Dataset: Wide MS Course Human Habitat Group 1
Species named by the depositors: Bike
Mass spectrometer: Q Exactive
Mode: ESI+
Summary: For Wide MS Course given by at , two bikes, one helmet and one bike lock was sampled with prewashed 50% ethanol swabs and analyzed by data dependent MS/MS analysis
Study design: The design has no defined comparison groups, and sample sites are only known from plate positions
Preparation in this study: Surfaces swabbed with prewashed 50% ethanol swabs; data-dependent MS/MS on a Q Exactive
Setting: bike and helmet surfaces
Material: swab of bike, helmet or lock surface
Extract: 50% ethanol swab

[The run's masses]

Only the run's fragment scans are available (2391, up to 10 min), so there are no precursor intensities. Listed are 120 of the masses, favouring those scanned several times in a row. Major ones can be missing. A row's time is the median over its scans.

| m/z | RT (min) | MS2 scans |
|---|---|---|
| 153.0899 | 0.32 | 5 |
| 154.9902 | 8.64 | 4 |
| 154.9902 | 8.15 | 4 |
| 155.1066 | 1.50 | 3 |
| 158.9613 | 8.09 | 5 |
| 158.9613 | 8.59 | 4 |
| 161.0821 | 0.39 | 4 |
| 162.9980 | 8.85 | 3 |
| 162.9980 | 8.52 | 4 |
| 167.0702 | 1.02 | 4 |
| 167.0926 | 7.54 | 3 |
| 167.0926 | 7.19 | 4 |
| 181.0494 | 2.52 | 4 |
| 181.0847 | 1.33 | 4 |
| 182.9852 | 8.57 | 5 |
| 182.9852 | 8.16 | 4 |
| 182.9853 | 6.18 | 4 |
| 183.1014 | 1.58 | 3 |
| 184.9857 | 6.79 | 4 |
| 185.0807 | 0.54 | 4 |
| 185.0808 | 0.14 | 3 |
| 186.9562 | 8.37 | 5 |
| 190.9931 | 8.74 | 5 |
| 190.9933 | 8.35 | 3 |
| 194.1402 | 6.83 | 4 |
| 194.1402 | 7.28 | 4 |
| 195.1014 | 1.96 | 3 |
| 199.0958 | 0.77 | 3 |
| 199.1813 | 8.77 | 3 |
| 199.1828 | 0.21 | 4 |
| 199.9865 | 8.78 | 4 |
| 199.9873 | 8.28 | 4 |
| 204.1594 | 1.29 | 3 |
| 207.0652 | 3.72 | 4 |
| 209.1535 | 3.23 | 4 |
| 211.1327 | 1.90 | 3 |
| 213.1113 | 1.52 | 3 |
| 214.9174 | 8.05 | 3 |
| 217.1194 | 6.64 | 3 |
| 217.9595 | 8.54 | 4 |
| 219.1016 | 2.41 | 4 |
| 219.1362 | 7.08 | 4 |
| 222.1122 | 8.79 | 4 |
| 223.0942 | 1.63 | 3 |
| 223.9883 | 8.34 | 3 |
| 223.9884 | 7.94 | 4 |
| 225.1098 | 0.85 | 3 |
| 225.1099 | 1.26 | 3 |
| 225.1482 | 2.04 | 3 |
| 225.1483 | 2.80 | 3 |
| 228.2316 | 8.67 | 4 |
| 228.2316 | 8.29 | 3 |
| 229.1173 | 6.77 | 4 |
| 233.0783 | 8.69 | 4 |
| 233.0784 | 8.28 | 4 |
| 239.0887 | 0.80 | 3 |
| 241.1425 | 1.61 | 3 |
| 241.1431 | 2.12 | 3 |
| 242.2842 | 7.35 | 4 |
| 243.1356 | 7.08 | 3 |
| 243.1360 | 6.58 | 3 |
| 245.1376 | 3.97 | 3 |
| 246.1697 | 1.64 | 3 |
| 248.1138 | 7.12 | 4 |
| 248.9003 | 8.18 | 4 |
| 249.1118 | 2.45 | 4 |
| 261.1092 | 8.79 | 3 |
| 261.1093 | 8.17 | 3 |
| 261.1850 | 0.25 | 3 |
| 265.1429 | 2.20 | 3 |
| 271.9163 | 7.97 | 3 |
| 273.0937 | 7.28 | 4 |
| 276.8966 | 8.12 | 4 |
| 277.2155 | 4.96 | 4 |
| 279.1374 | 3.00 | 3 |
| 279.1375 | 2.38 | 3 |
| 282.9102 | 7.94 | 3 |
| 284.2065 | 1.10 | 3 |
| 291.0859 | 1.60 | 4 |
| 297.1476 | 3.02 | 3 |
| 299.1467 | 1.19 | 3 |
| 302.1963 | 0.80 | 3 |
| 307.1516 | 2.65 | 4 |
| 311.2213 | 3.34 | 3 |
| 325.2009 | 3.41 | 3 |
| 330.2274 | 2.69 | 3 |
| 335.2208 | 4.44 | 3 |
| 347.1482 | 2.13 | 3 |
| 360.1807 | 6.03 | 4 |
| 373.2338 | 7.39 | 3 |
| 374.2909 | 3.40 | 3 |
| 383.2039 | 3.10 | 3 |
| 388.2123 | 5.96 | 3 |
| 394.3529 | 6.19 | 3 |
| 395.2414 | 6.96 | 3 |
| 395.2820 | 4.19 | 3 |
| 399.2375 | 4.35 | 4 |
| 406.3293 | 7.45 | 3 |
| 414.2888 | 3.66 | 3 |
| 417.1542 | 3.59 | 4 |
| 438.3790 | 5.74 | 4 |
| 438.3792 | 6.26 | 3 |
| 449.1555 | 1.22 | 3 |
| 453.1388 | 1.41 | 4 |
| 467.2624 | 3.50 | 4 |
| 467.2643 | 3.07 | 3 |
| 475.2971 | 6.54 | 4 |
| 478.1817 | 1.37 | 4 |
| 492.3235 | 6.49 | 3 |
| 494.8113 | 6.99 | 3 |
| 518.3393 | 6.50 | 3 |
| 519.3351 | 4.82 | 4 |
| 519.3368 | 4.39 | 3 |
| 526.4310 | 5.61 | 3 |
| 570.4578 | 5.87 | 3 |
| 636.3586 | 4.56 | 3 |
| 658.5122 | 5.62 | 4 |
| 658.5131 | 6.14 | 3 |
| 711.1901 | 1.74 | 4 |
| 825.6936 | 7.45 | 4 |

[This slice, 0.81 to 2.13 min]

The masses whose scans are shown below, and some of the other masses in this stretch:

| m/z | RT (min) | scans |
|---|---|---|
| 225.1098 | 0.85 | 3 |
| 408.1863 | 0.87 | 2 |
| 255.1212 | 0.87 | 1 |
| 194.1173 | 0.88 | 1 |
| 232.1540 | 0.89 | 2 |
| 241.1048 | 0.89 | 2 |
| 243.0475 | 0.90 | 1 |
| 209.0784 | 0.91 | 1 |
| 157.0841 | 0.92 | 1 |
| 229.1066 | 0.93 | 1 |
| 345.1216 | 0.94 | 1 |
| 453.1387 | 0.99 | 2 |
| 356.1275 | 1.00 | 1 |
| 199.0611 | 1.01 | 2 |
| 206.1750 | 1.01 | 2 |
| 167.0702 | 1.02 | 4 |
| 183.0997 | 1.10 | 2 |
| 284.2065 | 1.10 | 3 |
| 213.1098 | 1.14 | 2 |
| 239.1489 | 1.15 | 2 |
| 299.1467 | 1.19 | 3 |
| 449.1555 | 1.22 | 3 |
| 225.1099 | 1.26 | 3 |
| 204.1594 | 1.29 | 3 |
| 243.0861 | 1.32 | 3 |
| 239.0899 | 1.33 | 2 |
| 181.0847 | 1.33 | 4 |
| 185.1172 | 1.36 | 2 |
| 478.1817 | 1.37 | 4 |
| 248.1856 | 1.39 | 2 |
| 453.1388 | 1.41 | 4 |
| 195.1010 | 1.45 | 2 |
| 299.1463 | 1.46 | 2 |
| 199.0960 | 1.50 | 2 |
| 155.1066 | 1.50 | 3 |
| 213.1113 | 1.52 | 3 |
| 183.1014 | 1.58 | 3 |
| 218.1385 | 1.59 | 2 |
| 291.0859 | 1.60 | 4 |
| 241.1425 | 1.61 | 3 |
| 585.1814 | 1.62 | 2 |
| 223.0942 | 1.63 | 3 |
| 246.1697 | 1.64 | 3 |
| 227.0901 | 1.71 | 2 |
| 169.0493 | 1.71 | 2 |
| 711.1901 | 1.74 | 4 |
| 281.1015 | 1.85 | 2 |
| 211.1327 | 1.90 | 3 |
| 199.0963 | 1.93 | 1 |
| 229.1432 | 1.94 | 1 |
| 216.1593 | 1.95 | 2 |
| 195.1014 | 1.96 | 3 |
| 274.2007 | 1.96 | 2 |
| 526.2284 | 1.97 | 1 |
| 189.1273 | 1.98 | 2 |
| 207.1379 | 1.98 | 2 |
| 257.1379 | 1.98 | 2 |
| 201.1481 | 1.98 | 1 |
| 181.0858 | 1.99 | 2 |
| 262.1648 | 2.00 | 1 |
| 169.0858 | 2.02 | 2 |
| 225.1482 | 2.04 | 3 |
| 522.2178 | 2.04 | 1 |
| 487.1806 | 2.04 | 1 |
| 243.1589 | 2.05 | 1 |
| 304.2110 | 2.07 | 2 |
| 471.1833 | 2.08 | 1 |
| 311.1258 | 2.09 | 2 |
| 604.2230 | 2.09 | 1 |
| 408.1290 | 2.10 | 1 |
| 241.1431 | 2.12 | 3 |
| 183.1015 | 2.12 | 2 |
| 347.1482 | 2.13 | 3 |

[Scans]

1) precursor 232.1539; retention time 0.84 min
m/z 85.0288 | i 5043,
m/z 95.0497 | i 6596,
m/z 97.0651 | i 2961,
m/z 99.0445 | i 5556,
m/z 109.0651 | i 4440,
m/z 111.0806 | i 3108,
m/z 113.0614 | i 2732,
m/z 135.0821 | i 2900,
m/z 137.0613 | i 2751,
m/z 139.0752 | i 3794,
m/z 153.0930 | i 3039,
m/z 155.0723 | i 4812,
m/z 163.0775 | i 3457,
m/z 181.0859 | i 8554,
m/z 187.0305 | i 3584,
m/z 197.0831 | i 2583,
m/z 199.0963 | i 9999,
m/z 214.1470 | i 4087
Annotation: Best ion formula, uncertain: C11H22NO4+. Some main peaks are unassigned, so the spectrum may be mixed.

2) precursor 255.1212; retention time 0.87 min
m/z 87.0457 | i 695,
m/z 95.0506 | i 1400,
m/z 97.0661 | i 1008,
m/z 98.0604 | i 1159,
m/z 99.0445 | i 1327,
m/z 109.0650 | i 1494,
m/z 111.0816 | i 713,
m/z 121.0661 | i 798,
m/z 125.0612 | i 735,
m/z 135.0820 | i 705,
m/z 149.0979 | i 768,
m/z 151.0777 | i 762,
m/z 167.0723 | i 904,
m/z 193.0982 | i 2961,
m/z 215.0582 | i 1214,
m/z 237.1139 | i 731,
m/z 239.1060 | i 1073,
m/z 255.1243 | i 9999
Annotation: Fragments with one fitting formula: 109.0650 C7H9O+, 99.0445 C5H7O2+, 98.0604 C5H8NO+. No formula scored well. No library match.

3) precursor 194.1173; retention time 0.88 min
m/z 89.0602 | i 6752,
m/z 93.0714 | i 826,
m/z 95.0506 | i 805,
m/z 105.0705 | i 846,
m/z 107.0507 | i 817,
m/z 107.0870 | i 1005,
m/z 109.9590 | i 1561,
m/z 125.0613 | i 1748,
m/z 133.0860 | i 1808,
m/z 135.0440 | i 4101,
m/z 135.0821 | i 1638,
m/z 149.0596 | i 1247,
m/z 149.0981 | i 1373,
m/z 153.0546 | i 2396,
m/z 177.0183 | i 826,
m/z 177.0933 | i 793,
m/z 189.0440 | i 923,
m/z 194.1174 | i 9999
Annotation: Composition C11H16NO2+; not identified further.

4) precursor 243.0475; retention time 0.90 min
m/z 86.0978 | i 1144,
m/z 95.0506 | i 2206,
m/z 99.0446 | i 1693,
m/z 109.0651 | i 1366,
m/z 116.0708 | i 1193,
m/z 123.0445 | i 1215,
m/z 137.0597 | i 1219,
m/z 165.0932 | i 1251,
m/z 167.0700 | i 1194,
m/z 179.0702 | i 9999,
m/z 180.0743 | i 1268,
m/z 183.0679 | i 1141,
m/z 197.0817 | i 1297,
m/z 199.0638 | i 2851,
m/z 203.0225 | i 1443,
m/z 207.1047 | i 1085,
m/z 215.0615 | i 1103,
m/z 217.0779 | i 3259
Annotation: Fragments with one fitting formula: 99.0446 C5H7O2+. No formula scored well. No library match.

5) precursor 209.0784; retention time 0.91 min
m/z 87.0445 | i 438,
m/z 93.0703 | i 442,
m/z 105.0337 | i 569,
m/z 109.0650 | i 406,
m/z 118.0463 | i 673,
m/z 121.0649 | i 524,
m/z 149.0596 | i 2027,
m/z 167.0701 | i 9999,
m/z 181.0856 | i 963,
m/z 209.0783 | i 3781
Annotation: C9H14NaO4+; most likely C9H14O4 as [M+Na]+. No structure assigned. Another ion of the same compound would help confirm this.
Annotated peaks:
  m/z 209.0783 C9H14NaO4+ precursor
  m/z 167.0701 C9H11O3+
  m/z 149.0596 C9H9O2+
  m/z 121.0649 C8H9O+
  m/z 109.0650 C7H9O+
  m/z 105.0337 C7H5O+
  m/z 93.0703 C7H9+
  m/z 87.0445 C4H7O2+

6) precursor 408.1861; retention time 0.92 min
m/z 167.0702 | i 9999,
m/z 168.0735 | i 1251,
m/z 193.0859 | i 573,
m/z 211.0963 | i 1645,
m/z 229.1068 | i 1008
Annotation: [M+NH4]+ of C17H26O10; a weak lead is COc1cc(CC(O)CO)cc(OC)c1OC1OC(CO)C(O)C(O)C1O or something close to it.
Annotated peaks:
  m/z 229.1068 C11H17O5+
  m/z 211.0963 C11H15O4+
  m/z 193.0859 C11H13O3+
  m/z 167.0702 C9H11O3+

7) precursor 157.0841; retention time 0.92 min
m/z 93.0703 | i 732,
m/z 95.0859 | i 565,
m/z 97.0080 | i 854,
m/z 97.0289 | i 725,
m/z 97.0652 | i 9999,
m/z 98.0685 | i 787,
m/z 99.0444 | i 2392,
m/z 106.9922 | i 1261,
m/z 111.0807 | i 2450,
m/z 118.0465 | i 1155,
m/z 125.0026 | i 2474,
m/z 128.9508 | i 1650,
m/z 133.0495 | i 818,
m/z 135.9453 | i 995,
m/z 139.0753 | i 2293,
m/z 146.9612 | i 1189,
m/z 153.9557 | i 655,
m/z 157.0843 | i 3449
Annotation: Best ion formula, uncertain: C6H14NaO3+. This spectrum alone may not be enough to confirm it.

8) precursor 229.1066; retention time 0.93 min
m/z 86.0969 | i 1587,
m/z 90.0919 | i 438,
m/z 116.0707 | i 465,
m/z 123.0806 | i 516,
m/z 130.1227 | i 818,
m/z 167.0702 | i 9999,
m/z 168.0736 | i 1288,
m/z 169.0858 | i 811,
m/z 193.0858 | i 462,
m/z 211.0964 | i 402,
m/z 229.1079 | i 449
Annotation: Fragments with one fitting formula: 86.0969 C5H12N+. Often a marker: 86.0969 (leucine or isoleucine immonium); isomers are possible. No formula scored well. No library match.

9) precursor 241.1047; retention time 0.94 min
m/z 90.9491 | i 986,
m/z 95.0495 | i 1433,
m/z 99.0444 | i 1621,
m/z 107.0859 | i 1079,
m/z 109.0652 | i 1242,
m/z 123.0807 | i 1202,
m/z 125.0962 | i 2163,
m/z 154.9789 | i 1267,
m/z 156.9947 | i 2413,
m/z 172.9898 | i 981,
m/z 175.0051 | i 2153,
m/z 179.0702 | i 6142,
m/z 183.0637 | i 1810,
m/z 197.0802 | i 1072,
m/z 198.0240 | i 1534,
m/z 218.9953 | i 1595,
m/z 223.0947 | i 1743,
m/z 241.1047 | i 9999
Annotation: Best ion formula, uncertain: C10H18NaO5+. A better scan would help confirm this.

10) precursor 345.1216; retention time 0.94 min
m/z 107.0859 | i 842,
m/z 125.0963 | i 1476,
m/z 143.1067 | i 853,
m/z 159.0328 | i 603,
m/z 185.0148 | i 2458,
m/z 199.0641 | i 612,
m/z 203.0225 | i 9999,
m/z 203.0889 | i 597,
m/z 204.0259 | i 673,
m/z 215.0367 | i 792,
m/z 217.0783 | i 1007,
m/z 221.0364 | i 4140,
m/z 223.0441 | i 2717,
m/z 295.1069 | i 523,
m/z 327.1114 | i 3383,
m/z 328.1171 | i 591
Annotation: Losses from the precursor: H2O to 327.1114. Fragments with one fitting formula: 143.1067 C8H15O2+, 107.0859 C8H11+. No formula scored well. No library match.

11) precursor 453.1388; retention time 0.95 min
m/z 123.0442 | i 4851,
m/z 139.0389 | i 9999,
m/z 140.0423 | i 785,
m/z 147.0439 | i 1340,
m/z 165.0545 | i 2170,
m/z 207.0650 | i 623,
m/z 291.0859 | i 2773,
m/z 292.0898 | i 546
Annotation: [M+H]+ of C21H24O11; a weak lead is Catechin 7-O-glucopyranoside, OCC1OC(Oc2cc(O)c3c(c2)OC(c2ccc(O)c(O)c2)C(O)C3)C(O)C(O)C1O or something close to it.
Annotated peaks:
  m/z 291.0859 C15H15O6+
  m/z 207.0650 C11H11O4+
  m/z 165.0545 C9H9O3+
  m/z 147.0439 C9H7O2+
  m/z 139.0389 C7H7O3+
  m/z 123.0442 C7H7O2+

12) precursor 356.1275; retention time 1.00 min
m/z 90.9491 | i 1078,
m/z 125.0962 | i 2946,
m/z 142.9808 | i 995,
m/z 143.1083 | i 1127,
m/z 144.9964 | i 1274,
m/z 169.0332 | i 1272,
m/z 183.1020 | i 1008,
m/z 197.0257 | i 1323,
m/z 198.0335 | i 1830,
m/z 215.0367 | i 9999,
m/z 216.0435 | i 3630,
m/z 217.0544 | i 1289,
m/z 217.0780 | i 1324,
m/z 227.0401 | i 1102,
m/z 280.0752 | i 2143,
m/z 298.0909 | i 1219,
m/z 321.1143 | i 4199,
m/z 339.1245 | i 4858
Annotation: Probably not a sample metabolite as such: iron adduct ion, FeC16H28O5+.

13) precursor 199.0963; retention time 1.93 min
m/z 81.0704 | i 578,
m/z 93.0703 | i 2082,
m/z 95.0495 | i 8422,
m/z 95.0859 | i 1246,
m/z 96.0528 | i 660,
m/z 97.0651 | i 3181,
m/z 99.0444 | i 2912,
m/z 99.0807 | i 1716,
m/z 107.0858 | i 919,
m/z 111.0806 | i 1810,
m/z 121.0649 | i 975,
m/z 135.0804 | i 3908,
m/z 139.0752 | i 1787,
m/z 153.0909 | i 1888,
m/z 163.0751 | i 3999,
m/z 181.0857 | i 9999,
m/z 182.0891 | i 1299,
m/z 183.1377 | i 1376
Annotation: C10H15O4+; most likely C10H14O4 as [M+H]+. No structure assigned.
Annotated peaks:
  m/z 181.0857 C10H13O3+ (H2O lost)
  m/z 163.0751 C10H11O2+ (2 H2O lost)
  m/z 153.0909 C9H13O2+ (CH2O2 lost)
  m/z 139.0752 C8H11O2+ (C2H4O2 lost)
  m/z 121.0649 C8H9O+ (C2H6O3 lost)
  m/z 111.0806 C7H11O+ (C3H4O3 lost)
  m/z 107.0858 C8H11+ (C2H4O4 lost)
  m/z 99.0807 C6H11O+
  m/z 99.0444 C5H7O2+
  m/z 97.0651 C6H9O+
  m/z 95.0859 C7H11+
  m/z 95.0495 C6H7O+
  m/z 93.0703 C7H9+
  m/z 81.0704 C6H9+

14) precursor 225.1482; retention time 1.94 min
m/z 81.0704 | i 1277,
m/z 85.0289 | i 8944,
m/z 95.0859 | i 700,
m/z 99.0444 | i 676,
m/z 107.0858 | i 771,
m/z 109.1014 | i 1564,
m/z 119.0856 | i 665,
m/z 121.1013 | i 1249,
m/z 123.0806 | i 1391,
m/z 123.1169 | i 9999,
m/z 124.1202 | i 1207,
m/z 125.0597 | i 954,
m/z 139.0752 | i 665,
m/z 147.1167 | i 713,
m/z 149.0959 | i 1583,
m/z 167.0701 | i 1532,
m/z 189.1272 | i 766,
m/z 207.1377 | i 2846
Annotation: Composition C13H21O3+; not identified further.
Annotated peaks:
  m/z 207.1377 C13H19O2+ (H2O lost)
  m/z 189.1272 C13H17O+ (2 H2O lost)
  m/z 167.0701 C9H11O3+ (C4H10 lost)
  m/z 147.1167 C11H15+ (C2H6O3 lost)
  m/z 139.0752 C8H11O2+ (C5H10O lost)
  m/z 125.0597 C7H9O2+
  m/z 123.1169 C9H15+
  m/z 119.0856 C9H11+
  m/z 109.1014 C8H13+
  m/z 107.0858 C8H11+
  m/z 99.0444 C5H7O2+
  m/z 95.0859 C7H11+
  m/z 85.0289 C4H5O2+
  m/z 81.0704 C6H9+

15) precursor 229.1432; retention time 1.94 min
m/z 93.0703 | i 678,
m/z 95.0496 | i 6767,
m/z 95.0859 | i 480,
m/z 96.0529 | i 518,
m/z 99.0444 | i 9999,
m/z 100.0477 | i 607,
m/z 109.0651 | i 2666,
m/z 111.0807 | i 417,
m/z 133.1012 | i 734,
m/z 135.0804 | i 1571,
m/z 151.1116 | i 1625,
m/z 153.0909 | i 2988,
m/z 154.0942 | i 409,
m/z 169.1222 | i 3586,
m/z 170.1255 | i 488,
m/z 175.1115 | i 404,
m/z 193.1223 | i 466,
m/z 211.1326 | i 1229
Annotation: C12H21O4+; most likely C12H20O4 as [M+H]+. No structure assigned.
Annotated peaks:
  m/z 211.1326 C12H19O3+ (H2O lost)
  m/z 193.1223 C12H17O2+ (2 H2O lost)
  m/z 175.1115 C12H15O+ (3 H2O lost)
  m/z 169.1222 C10H17O2+ (C2H4O2 lost)
  m/z 153.0909 C9H13O2+ (C3H8O2 lost)
  m/z 151.1116 C10H15O+ (C2H6O3 lost)
  m/z 133.1012 C10H13+
  m/z 111.0807 C7H11O+
  m/z 109.0651 C7H9O+
  m/z 99.0444 C5H7O2+
  m/z 95.0859 C7H11+
  m/z 95.0496 C6H7O+
  m/z 93.0703 C7H9+

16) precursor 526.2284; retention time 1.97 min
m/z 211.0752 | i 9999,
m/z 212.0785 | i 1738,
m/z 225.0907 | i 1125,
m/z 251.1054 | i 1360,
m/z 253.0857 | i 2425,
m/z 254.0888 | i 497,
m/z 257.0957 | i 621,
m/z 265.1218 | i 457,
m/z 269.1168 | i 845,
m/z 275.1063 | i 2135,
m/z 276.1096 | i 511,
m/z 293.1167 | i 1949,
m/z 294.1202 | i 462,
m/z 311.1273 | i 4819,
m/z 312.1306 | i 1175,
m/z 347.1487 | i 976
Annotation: C25H36NO11+; most likely C25H32O11 as [M+NH4]+. No structure assigned.
Annotated peaks:
  m/z 347.1487 C19H23O6+
  m/z 275.1063 C19H15O2+
  m/z 269.1168 C17H17O3+
  m/z 265.1218 C18H17O2+
  m/z 257.0957 C19H13O+
  m/z 253.0857 C16H13O3+
  m/z 225.0907 C15H13O2+
  m/z 211.0752 C14H11O2+

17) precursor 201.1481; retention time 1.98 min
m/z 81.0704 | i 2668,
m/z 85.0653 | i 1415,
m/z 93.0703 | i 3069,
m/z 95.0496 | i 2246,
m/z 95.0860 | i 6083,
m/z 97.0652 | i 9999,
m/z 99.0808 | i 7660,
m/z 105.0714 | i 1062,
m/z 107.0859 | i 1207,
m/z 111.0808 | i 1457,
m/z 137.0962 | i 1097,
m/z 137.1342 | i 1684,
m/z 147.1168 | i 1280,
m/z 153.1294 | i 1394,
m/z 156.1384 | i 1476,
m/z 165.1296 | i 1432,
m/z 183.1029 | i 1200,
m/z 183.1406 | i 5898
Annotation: C11H21O3+; most likely C11H20O3 as [M+H]+. No structure assigned.
Annotated peaks:
  m/z 147.1168 C11H15+ (3 H2O lost)
  m/z 137.0962 C9H13O+
  m/z 111.0808 C7H11O+ (C4H10O2 lost)
  m/z 107.0859 C8H11+
  m/z 99.0808 C6H11O+
  m/z 97.0652 C6H9O+
  m/z 95.0860 C7H11+
  m/z 95.0496 C6H7O+
  m/z 93.0703 C7H9+
  m/z 85.0653 C5H9O+
  m/z 81.0704 C6H9+

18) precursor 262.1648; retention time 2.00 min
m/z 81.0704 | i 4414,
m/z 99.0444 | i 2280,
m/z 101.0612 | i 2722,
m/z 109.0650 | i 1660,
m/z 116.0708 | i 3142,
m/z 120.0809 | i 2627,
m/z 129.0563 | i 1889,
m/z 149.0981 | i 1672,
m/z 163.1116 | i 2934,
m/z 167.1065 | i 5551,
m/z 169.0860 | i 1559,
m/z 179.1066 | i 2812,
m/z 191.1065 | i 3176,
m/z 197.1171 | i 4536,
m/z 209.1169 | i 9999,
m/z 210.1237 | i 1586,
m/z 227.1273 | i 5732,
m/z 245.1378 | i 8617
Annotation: Composition C12H24NO5+; not identified further.
Annotated peaks:
  m/z 245.1378 C12H21O5+ (NH3 lost)
  m/z 227.1273 C12H19O4+ (H2O + NH3 lost)
  m/z 209.1169 C12H17O3+ (2 H2O + NH3 lost)
  m/z 197.1171 C11H17O3+
  m/z 191.1065 C12H15O2+
  m/z 179.1066 C11H15O2+
  m/z 169.0860 C9H13O3+
  m/z 167.1065 C10H15O2+
  m/z 163.1116 C11H15O+
  m/z 109.0650 C7H9O+
  m/z 99.0444 C5H7O2+
  m/z 81.0704 C6H9+

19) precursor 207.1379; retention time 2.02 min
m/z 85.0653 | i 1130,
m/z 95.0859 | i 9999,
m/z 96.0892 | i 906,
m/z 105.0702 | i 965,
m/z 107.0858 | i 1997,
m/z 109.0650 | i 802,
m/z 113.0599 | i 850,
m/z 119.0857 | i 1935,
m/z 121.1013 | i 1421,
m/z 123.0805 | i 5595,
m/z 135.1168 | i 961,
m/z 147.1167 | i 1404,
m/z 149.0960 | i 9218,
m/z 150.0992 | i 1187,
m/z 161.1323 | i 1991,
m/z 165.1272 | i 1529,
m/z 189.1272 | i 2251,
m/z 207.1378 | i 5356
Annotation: Composition C13H19O2+; not identified further.
Annotated peaks:
  m/z 207.1378 C13H19O2+ precursor
  m/z 189.1272 C13H17O+ (H2O lost)
  m/z 165.1272 C11H17O+ (C2H2O lost)
  m/z 161.1323 C12H17+ (CH2O2 lost)
  m/z 147.1167 C11H15+ (C2H4O2 lost)
  m/z 135.1168 C10H15+ (C3H4O2 lost)
  m/z 119.0857 C9H11+ (C4H8O2 lost)
  m/z 113.0599 C6H9O2+ (C7H10 lost)
  m/z 109.0650 C7H9O+ (C6H10O lost)
  m/z 107.0858 C8H11+
  m/z 105.0702 C8H9+
  m/z 95.0859 C7H11+
  m/z 85.0653 C5H9O+

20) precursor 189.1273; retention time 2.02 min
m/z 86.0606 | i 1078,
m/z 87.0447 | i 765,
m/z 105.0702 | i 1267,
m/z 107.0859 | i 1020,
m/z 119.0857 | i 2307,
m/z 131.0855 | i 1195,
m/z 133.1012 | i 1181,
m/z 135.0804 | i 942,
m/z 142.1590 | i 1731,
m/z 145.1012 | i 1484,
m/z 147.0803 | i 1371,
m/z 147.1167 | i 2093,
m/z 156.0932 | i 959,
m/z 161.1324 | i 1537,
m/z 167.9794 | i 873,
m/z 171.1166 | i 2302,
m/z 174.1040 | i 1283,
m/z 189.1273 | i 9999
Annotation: Composition C13H17O+; not identified further.
Annotated peaks:
  m/z 189.1273 C13H17O+ precursor
  m/z 174.1040 C12H14O+•
  m/z 171.1166 C13H15+ (H2O lost)
  m/z 161.1324 C12H17+ (CO lost)
  m/z 156.0932 C12H12+•
  m/z 147.1167 C11H15+ (C2H2O lost)
  m/z 147.0803 C10H11O+ (C3H6 lost)
  m/z 145.1012 C11H13+ (C2H4O lost)
  m/z 133.1012 C10H13+ (C3H4O lost)
  m/z 131.0855 C10H11+ (C3H6O lost)
  m/z 119.0857 C9H11+ (C4H6O lost)
  m/z 107.0859 C8H11+ (C5H6O lost)
  m/z 105.0702 C8H9+ (C5H8O lost)

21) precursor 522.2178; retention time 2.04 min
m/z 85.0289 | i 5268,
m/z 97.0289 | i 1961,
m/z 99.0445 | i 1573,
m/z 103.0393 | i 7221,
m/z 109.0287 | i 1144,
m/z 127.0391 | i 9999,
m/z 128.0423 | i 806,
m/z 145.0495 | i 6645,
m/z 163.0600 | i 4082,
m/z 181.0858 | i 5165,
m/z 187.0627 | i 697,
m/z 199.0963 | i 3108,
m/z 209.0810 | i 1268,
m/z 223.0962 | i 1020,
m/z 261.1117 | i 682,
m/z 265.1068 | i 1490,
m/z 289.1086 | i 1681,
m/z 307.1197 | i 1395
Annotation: C22H36NO13+; most likely C22H32O13 as [M+NH4]+. No structure assigned.
Annotated peaks:
  m/z 265.1068 C14H17O5+
  m/z 261.1117 C15H17O4+
  m/z 223.0962 C12H15O4+
  m/z 209.0810 C11H13O4+
  m/z 199.0963 C10H15O4+
  m/z 181.0858 C10H13O3+
  m/z 163.0600 C6H11O5+
  m/z 145.0495 C6H9O4+
  m/z 127.0391 C6H7O3+
  m/z 109.0287 C6H5O2+
  m/z 103.0393 C4H7O3+
  m/z 99.0445 C5H7O2+
  m/z 97.0289 C5H5O2+
  m/z 85.0289 C4H5O2+

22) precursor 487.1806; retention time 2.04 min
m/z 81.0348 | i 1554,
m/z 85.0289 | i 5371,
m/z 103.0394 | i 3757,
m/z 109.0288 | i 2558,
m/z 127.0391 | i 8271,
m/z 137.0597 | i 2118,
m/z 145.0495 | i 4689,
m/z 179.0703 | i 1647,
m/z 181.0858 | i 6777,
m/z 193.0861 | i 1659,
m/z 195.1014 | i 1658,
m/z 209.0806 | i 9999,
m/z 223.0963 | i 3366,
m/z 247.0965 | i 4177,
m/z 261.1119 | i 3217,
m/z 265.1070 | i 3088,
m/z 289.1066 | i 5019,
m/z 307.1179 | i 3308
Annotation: Elutes with scan 21, and the two masses fit one molecule, C22H32O13, as [M+NH4]+ there and [M+H-H2O]+ here. That would make the ion C22H31O12+.
Annotated peaks:
  m/z 307.1179 C16H19O6+
  m/z 289.1066 C16H17O5+
  m/z 265.1070 C14H17O5+
  m/z 261.1119 C15H17O4+
  m/z 247.0965 C14H15O4+
  m/z 223.0963 C12H15O4+
  m/z 209.0806 C11H13O4+
  m/z 195.1014 C11H15O3+
  m/z 193.0861 C11H13O3+
  m/z 181.0858 C10H13O3+
  m/z 179.0703 C10H11O3+
  m/z 145.0495 C6H9O4+
  m/z 137.0597 C8H9O2+
  m/z 127.0391 C6H7O3+
  m/z 109.0288 C6H5O2+
  m/z 103.0394 C4H7O3+
  m/z 85.0289 C4H5O2+

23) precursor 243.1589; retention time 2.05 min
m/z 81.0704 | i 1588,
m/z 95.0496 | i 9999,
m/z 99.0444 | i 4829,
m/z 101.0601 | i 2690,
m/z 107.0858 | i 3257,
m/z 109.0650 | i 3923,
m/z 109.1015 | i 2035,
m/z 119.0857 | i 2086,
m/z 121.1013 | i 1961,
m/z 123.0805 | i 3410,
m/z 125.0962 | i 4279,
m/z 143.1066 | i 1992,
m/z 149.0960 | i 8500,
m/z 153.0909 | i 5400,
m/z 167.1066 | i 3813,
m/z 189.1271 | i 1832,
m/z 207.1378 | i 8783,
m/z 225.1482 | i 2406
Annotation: C13H23O4+; most likely C13H22O4 as [M+H]+. No structure assigned.
Annotated peaks:
  m/z 225.1482 C13H21O3+ (H2O lost)
  m/z 207.1378 C13H19O2+ (2 H2O lost)
  m/z 189.1271 C13H17O+ (3 H2O lost)
  m/z 167.1066 C10H15O2+ (C3H8O2 lost)
  m/z 153.0909 C9H13O2+ (C4H10O2 lost)
  m/z 143.1066 C8H15O2+
  m/z 119.0857 C9H11+
  m/z 109.1015 C8H13+
  m/z 109.0650 C7H9O+
  m/z 107.0858 C8H11+
  m/z 101.0601 C5H9O2+
  m/z 99.0444 C5H7O2+
  m/z 95.0496 C6H7O+
  m/z 81.0704 C6H9+

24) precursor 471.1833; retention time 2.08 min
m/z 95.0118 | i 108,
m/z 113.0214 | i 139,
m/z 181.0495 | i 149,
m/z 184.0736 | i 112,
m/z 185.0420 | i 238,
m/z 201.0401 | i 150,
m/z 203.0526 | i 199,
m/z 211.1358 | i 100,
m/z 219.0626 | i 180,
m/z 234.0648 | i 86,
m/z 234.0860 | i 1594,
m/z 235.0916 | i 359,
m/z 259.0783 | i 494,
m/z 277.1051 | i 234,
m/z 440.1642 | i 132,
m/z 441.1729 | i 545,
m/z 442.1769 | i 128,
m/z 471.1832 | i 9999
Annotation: C20H32NaO11+; most likely C20H32O11 as [M+Na]+. No structure assigned.
Candidates for C20H32O11 [M+Na]+, with the chance of each:
  COc1cc(CCCO)cc(OC)c1OC(CO)COC1OC(CO)C(O)C(O)C1O (in silico): 0.19
  COc1cc(OC(CO)COC2OC(CO)C(O)C(O)C2O)c(OC)cc1CCCO: 0.13
  something else: 0.68
Annotated peaks:
  m/z 471.1832 C20H32NaO11+ precursor
  m/z 441.1729 C19H30NaO10+ (CH2O lost)
  m/z 277.1051 C13H18NaO5+
  m/z 259.0783 C9H16NaO7+
  m/z 234.0860 C11H15NaO4+•
  m/z 219.0626 C10H12NaO4+
  m/z 203.0526 C6H12NaO6+
  m/z 201.0401 C8H9O6+
  m/z 185.0420 C6H10NaO5+
  m/z 181.0495 C9H9O4+
  m/z 113.0214 C3H6NaO3+
  m/z 95.0118 C5H3O2+

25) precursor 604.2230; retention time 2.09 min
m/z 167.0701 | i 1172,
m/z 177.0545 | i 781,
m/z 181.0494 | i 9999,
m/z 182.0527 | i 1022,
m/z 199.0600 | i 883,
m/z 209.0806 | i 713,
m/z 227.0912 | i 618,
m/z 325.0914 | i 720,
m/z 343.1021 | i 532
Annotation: C26H38NO15+; most likely C26H34O15 as [M+NH4]+. No structure assigned.
Candidates for C26H34O15 [M+NH4]+, with the chance of each:
  COc1cc(C(=O)OCC2OC(OC(CO)C(O)c3cc(OC)c(O)c(OC)c3)C(O)C(O)C2O)cc(OC)c1O: 0.45
  COc1cc(C(=O)OCC2OC(Oc3c(OC)cc(C(O)C(O)CO)cc3OC)C(O)C(O)C2O)cc(OC)c1O (in silico): 0.10
  something else: 0.45
Annotated peaks:
  m/z 343.1021 C15H19O9+
  m/z 325.0914 C15H17O8+
  m/z 227.0912 C11H15O5+
  m/z 209.0806 C11H13O4+
  m/z 199.0600 C9H11O5+
  m/z 181.0494 C9H9O4+
  m/z 177.0545 C10H9O3+
  m/z 167.0701 C9H11O3+

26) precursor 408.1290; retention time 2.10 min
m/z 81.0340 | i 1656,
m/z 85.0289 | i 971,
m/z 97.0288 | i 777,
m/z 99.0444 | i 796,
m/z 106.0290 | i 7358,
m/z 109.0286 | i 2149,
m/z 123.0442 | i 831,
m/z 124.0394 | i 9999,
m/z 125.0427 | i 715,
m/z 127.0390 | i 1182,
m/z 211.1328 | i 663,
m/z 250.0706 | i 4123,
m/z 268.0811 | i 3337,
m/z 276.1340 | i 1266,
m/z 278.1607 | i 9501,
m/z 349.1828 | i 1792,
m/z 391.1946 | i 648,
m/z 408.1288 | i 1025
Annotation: C19H22NO9+; most likely C19H21NO9 as [M+H]+. No structure assigned. Likely class: Organooxygen compounds.
Candidates for C19H21NO9 [M+H]+, with the chance of each:
  COc1cc(O)ccc1OC1OC(COC(=O)c2cccnc2)C(O)C(O)C1O (in silico): 0.07
  COc1cc(OC2OC(COC(=O)c3cccnc3)C(O)C(O)C2O)ccc1O (in silico): 0.03
  something else: 0.90
Annotated peaks:
  m/z 408.1288 C19H22NO9+ precursor
  m/z 268.0811 C12H14NO6+
  m/z 250.0706 C12H12NO5+
  m/z 127.0390 C6H7O3+
  m/z 124.0394 C6H6NO2+
  m/z 123.0442 C7H7O2+
  m/z 109.0286 C6H5O2+
  m/z 106.0290 C6H4NO+
  m/z 99.0444 C5H7O2+
  m/z 97.0288 C5H5O2+
  m/z 85.0289 C4H5O2+
  m/z 81.0340 C5H5O+

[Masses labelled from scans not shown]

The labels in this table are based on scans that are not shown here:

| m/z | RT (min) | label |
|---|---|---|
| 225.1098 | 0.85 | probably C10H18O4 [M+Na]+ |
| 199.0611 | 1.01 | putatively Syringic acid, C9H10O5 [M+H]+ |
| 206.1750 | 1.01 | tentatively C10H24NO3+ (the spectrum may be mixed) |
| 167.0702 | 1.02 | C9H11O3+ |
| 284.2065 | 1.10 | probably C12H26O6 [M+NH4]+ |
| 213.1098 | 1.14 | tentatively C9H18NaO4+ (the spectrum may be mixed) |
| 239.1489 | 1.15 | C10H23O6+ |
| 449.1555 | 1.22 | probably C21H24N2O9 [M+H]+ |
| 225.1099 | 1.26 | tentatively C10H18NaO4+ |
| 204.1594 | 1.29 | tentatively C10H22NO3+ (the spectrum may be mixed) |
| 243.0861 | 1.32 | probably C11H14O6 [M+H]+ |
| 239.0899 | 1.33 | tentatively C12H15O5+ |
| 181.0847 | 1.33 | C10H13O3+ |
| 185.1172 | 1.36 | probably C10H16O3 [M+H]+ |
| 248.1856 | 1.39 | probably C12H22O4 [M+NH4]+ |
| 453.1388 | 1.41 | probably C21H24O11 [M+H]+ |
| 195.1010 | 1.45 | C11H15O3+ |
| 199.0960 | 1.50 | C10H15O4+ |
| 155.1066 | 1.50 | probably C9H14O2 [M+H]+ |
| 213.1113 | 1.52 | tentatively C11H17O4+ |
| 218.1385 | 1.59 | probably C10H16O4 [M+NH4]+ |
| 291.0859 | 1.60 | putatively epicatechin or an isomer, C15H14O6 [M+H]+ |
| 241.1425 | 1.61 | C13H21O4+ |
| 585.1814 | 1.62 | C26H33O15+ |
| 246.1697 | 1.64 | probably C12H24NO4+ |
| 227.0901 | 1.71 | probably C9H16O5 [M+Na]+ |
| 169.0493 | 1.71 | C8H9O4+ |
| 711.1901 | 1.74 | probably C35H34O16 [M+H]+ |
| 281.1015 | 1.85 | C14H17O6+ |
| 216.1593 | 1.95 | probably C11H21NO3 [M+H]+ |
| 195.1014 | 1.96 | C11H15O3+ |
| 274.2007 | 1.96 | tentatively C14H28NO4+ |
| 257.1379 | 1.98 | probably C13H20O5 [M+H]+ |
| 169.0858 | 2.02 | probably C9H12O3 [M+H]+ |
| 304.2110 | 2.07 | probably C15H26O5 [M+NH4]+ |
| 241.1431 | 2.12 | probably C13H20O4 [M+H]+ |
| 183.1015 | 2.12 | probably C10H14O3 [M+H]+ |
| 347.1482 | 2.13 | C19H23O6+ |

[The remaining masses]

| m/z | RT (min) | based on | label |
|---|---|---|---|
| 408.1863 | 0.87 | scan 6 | tentatively COc1cc(CC(O)CO)cc(OC)c1OC1OC(CO)C(O)C(O)C1O or an isomer, C17H26O10 [M+NH4]+ |
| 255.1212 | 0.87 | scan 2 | no label |
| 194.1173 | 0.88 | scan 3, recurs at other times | probably C11H16NO2+ (perhaps background, or a peak's tail) |
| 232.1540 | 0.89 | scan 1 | tentatively C11H22NO4+ (the spectrum may be mixed) |
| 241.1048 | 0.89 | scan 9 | tentatively C10H18NaO5+ |
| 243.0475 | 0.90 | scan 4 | no label |
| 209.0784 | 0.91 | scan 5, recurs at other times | probably C9H14O4 [M+Na]+ (perhaps background, or a peak's tail) |
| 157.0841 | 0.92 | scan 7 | tentatively C6H14NaO3+ |
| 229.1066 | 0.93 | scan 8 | no label |
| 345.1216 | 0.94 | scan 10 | no label |
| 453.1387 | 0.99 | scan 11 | tentatively Catechin 7-O-glucopyranoside or an isomer, C21H24O11 [M+H]+ |
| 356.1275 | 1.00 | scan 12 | probably an iron adduct ion |
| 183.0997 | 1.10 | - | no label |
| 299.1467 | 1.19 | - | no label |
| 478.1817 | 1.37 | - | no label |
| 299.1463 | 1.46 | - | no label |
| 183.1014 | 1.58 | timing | probably [M+H-H2O]+ of the molecule that gives 218.1385 (C10H16O4) |
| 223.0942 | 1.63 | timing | probably [M+Na]+ of the molecule that gives 218.1385 (C10H16O4) |
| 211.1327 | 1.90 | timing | probably [M+H-H2O]+ of the molecule that gives 229.1432 (C12H20O4) |
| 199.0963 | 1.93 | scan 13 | probably C10H14O4 [M+H]+ |
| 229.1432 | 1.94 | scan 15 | probably C12H20O4 [M+H]+ |
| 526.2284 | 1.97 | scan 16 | probably C25H32O11 [M+NH4]+ |
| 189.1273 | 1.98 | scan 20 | C13H17O+ |
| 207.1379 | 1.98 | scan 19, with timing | probably [M+H-2H2O]+ of the molecule that gives 243.1589 (C13H22O4) |
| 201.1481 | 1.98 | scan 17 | probably C11H20O3 [M+H]+ |
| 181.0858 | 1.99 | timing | probably [M+H-H2O]+ of the molecule that gives 199.0963 (C10H14O4) |
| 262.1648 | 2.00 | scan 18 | C12H24NO5+ |
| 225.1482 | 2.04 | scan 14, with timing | probably [M+H-H2O]+ of the molecule that gives 243.1589 (C13H22O4) |
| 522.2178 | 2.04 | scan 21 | probably C22H32O13 [M+NH4]+ |
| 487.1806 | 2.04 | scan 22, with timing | probably [M+H-H2O]+ of the molecule that gives 522.2178 (C22H32O13) |
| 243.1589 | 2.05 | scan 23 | probably C13H22O4 [M+H]+ |
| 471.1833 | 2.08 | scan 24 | probably C20H32O11 [M+Na]+ |
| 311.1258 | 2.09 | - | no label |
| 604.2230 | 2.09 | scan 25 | probably C26H34O15 [M+NH4]+ |
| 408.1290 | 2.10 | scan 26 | probably C19H21NO9 [M+H]+ |

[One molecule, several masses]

- At 1.59 min, 3 masses probably come from one molecule, C10H16O4: 218.1385 [M+NH4]+, 223.0942 [M+Na]+ and 183.1014 [M+H-H2O]+.
- At 1.93 min, 2 masses probably come from one molecule, C10H14O4: 199.0963 [M+H]+ and 181.0858 [M+H-H2O]+.
- At 1.94 min, 2 masses probably come from one molecule, C12H20O4: 229.1432 [M+H]+ and 211.1327 [M+H-H2O]+.
- At 2.04 min, 2 masses probably come from one molecule, C22H32O13: 522.2178 [M+NH4]+ and 487.1806 [M+H-H2O]+.
- At 2.05 min, 3 masses probably come from one molecule, C13H22O4: 243.1589 [M+H]+, 225.1482 [M+H-H2O]+ and 207.1379 [M+H-2H2O]+.